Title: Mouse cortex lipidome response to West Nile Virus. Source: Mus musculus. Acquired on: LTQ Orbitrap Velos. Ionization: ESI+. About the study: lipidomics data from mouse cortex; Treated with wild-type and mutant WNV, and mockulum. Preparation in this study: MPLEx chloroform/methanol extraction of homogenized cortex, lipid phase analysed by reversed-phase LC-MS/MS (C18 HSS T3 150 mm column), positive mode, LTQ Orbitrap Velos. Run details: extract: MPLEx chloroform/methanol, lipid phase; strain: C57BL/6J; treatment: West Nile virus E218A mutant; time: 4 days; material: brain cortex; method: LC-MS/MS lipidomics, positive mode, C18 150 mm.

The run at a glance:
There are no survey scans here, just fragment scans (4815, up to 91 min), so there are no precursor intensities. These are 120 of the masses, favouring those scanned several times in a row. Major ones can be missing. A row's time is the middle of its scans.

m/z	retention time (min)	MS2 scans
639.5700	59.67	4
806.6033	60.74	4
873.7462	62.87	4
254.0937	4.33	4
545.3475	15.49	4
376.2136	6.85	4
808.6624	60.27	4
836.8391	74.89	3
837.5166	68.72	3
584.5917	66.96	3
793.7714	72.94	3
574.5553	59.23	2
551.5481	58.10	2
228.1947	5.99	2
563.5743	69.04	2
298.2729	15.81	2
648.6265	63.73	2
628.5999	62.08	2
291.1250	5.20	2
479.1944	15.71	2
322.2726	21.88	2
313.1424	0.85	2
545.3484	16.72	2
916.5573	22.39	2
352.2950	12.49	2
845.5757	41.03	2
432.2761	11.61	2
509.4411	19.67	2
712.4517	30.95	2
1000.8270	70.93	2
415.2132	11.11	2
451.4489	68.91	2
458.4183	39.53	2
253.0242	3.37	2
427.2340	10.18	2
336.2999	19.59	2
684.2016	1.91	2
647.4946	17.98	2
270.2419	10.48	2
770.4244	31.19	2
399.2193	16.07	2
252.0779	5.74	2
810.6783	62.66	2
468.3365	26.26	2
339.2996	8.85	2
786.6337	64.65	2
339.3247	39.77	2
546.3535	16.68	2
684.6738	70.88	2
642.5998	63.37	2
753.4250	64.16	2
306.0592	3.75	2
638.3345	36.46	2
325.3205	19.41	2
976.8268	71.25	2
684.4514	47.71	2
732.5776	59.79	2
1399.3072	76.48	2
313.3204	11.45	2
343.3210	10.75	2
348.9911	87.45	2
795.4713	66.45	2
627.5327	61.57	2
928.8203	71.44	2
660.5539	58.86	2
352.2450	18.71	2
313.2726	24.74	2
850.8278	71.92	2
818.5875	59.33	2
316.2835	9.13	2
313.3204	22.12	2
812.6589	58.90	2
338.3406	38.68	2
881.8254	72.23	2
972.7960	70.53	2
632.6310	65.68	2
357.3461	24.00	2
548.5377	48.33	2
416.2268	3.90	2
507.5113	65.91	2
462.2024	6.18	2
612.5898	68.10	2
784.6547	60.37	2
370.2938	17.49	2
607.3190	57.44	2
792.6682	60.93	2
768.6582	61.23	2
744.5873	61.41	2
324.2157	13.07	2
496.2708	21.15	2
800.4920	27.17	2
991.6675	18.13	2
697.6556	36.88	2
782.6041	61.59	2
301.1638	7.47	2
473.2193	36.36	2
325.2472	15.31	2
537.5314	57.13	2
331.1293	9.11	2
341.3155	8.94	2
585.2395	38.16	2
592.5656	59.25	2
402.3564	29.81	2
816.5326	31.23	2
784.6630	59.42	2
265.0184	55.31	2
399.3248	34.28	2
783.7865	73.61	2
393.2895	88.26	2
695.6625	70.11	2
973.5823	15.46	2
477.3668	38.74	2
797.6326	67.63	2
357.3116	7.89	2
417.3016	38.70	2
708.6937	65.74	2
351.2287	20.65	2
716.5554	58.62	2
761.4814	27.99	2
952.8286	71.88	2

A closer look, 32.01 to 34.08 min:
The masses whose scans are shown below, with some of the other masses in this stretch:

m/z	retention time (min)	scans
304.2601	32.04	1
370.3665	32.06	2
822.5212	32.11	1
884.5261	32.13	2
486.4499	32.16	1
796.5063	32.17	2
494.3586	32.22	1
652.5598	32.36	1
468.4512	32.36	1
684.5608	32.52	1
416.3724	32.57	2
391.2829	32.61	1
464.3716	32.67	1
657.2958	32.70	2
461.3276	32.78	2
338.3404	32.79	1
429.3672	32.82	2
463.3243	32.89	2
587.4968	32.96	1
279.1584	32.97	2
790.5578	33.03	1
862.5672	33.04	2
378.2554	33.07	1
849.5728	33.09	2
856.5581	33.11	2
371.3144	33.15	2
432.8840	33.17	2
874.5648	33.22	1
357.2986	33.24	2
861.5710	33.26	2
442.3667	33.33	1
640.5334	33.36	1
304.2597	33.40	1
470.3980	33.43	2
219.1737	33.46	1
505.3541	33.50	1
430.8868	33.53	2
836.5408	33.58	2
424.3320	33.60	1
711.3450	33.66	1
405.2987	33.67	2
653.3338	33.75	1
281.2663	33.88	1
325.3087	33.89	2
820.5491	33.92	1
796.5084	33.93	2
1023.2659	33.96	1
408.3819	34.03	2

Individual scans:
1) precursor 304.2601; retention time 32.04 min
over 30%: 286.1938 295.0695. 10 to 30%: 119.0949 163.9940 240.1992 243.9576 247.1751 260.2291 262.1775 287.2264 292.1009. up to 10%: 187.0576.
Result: Composition C18H35NNaO+; not identified further. Another ion of the same compound would help confirm this.

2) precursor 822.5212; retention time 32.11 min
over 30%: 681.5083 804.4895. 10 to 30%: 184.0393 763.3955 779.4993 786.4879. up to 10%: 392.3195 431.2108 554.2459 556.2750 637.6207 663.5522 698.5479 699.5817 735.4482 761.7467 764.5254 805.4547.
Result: Tentatively the lipid PS 39:6 (C45H76NO10P, [M+H]+). A better scan would help confirm this. Confidence 0.51.

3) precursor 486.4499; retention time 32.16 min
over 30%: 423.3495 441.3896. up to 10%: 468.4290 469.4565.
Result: Best ion formula, uncertain: C29H60NO4+. A better scan would help confirm this.

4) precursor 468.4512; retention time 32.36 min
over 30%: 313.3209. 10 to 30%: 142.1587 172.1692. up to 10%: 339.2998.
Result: Fragments: 339.2998 C20H39N2O2+, 313.3209 C19H41N2O+, 172.1692 C10H22NO+, 142.1587 C9H20N+. Best ion formula, uncertain: C28H58N3O2+. Confidence 0.62. Likely class: Carboxylic acids and derivatives.

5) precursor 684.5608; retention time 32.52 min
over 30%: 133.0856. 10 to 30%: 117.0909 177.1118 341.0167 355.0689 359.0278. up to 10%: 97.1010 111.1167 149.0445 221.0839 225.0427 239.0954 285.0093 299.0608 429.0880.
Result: Reads as siloxane background ion. Confidence 0.95.

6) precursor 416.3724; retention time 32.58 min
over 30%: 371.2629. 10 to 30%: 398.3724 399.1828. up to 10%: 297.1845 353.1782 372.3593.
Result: Composition C24H50NO4+; not identified further. A better scan would help confirm this. Much of the strong signal is not assigned to this ion.

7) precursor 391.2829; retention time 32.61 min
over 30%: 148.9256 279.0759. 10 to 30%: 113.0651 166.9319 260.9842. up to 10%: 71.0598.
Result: Best ion formula, uncertain: C24H39O4+. A better scan would help confirm this. Much of the strong signal is not assigned to this ion.

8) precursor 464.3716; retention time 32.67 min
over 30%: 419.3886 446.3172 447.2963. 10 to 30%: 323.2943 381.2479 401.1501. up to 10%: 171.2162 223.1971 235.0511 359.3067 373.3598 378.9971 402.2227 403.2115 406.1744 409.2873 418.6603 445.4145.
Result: Best ion formula, uncertain: C28H50NO4+. Much of the strong signal is not assigned to this ion.

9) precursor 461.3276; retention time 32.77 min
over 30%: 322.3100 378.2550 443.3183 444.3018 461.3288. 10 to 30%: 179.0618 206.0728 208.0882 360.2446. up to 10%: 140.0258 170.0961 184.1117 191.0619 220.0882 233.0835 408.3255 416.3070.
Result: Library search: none. Candidate ion formulas, none certain: C28H46ClN2O+ 0.58. The first would be C28H45ClN2O as [M+H]+. Under C28H46ClN2O+: peaks explained: 444.3018 C28H43ClNO+, 443.3183 C28H44ClN2+, 378.2550 C23H37ClNO+, 360.2446 C23H35ClN+, 322.3100 C21H40NO+, 206.0728 C12H13ClN+. Precursor loses NH3 to 444.3018, H2O to 443.3183.

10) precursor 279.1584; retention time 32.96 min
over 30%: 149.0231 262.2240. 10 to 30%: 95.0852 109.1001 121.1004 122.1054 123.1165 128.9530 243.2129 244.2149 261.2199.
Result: Ion C16H23O4+, likely [M+H]+ of C16H22O4; structure open. Confidence 0.90. Likely class: Benzene and substituted derivatives. A better scan would help confirm this.

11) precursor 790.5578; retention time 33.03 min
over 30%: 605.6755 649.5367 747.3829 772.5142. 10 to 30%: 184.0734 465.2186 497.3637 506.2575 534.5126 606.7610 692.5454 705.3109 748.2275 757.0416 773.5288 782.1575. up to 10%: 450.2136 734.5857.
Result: Assigned product ions: 692.5454 C41H74NO7+, 649.5367 C40H73O6+, 184.0734 C5H15NO4P+. Best ion formula, uncertain: C42H81NO10P+.

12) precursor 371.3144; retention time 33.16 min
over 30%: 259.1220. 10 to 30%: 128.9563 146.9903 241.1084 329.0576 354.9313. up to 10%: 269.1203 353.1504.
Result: Composition C22H43O4+; not identified further. A better scan would help confirm this. Much of the strong signal is not assigned to this ion.

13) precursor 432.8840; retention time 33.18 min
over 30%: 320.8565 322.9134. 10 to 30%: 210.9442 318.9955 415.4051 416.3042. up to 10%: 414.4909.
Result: Reads as inorganic or metal-containing ion. A better scan would help confirm this. Confidence 0.78.

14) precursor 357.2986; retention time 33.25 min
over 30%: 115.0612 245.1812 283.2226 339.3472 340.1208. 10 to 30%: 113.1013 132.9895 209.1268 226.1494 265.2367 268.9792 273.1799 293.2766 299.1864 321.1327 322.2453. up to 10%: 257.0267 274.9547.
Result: Best ion formula, uncertain: C21H41O4+. A better scan would help confirm this. Much of the strong signal is not assigned to this ion.

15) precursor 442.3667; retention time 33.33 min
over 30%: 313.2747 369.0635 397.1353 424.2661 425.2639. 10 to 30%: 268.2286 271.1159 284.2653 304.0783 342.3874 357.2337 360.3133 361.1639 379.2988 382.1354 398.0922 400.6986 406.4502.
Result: Best ion formula, uncertain: C29H48NO2+. A better scan would help confirm this. Much of the strong signal is not assigned to this ion.

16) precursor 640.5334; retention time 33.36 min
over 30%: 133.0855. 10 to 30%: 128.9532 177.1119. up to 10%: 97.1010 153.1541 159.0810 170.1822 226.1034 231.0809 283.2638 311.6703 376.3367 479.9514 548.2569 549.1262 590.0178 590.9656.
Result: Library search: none. No formula scored well. By mass alone: 133.0855 C6H13O3+, 97.1010 C7H13+. Often a marker: 133.0855 (polyethylene glycol unit); isomers are possible.

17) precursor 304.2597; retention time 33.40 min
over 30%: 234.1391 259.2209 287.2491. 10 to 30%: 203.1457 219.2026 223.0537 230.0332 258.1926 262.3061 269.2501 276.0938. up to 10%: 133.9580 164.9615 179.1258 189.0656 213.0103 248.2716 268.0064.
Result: Composition C18H35NNaO+; not identified further. Another ion of the same compound would help confirm this.

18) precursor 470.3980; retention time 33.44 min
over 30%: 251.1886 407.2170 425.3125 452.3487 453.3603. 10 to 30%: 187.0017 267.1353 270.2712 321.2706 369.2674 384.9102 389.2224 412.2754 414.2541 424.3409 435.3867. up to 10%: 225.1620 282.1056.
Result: Best ion formula, uncertain: C31H52NO2+. A better scan would help confirm this.

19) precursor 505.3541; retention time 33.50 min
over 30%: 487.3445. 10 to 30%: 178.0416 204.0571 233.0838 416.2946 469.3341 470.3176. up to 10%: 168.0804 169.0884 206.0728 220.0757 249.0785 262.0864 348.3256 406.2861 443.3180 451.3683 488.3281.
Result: Best ion formula, uncertain: C30H50ClN2O2+. Another ion of the same compound would help confirm this. Confidence 0.53.

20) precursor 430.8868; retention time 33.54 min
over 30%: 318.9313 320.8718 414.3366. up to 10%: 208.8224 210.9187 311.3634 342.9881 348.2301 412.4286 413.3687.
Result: Reads as inorganic or metal-containing ion. Confidence 0.80.

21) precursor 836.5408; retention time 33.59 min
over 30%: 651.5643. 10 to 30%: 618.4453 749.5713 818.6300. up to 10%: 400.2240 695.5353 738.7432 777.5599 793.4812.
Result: Composition C46H79NO10P+; not identified further. Confidence 0.95. Likely class: Glycerophospholipids. A better scan would help confirm this.

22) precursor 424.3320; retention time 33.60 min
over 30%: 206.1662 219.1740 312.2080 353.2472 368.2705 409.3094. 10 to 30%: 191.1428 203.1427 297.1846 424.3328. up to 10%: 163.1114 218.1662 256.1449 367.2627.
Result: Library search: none. Candidate ion formulas, none certain: C25H47NO2P+ 0.16. Precursor loses C4H8 to 368.2705.

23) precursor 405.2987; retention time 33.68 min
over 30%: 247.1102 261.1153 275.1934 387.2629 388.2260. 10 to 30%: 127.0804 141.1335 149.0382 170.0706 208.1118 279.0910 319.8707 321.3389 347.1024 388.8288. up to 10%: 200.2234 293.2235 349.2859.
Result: Best ion formula, uncertain: C25H41O4+. A better scan would help confirm this. Much of the strong signal is not assigned to this ion.

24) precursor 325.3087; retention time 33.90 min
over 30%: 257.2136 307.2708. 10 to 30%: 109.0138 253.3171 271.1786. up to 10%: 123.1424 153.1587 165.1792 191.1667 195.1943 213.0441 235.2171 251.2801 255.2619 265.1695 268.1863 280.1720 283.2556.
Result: Best ion formula, uncertain: C21H41O2+. A better scan would help confirm this. Much of the strong signal is not assigned to this ion.

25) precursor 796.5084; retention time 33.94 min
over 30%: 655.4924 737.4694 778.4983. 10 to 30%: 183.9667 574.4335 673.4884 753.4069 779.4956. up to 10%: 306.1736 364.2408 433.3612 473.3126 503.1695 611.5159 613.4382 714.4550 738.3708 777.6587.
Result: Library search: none. No formula scored well. Precursor loses H2O to 778.4983, C2H8NO4P to 655.4924.

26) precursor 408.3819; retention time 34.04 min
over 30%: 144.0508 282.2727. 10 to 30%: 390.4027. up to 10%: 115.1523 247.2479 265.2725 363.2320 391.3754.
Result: Composition C26H50NO2+; not identified further. A better scan would help confirm this. Much of the strong signal is not assigned to this ion.

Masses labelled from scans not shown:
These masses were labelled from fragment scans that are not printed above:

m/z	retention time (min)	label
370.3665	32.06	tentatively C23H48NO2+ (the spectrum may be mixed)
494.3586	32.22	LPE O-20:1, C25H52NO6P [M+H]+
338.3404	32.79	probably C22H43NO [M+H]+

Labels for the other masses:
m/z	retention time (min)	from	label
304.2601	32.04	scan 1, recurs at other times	probably C18H35NNaO+ (perhaps background, or a peak's tail)
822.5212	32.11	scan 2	tentatively PS 39:6, C45H76NO10P [M+H]+
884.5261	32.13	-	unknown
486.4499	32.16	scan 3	tentatively C29H60NO4+
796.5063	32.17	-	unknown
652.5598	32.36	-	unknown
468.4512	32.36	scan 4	tentatively C28H58N3O2+
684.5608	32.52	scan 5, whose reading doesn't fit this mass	unknown
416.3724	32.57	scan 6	probably C24H50NO4+ (the spectrum may be mixed)
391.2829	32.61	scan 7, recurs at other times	tentatively C24H39O4+ (the spectrum may be mixed) (perhaps background, or a peak's tail)
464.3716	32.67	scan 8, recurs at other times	tentatively C28H50NO4+ (the spectrum may be mixed) (perhaps background, or a peak's tail)
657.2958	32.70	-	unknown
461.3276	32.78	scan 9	unknown
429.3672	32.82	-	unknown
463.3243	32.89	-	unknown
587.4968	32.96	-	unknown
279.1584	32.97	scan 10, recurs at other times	probably C16H22O4 [M+H]+ (perhaps background, or a peak's tail)
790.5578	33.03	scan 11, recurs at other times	tentatively C42H81NO10P+ (perhaps background, or a peak's tail)
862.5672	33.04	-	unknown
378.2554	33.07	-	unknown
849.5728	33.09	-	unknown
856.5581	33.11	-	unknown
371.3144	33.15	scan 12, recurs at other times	probably C22H43O4+ (the spectrum may be mixed) (perhaps background, or a peak's tail)
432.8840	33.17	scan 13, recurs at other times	probably an inorganic or metal-containing ion (perhaps background, or a peak's tail)
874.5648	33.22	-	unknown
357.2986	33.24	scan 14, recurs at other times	tentatively C21H41O4+ (the spectrum may be mixed) (perhaps background, or a peak's tail)
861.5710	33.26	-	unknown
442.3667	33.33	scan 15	tentatively C29H48NO2+ (the spectrum may be mixed)
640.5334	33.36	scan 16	unknown
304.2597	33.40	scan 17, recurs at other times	probably C18H35NNaO+ (perhaps background, or a peak's tail)
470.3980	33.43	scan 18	tentatively C31H52NO2+
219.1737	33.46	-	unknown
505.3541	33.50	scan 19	tentatively C30H50ClN2O2+
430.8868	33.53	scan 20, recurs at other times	probably an inorganic or metal-containing ion (perhaps background, or a peak's tail)
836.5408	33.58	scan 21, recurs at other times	probably C46H79NO10P+ (perhaps background, or a peak's tail)
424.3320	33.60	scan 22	unknown
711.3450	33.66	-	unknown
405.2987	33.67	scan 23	tentatively C25H41O4+ (the spectrum may be mixed)
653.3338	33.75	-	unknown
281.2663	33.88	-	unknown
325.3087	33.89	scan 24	tentatively C21H41O2+ (the spectrum may be mixed)
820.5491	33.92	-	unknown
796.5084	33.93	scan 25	unknown
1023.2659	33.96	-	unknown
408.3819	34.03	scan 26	probably C26H50NO2+ (the spectrum may be mixed)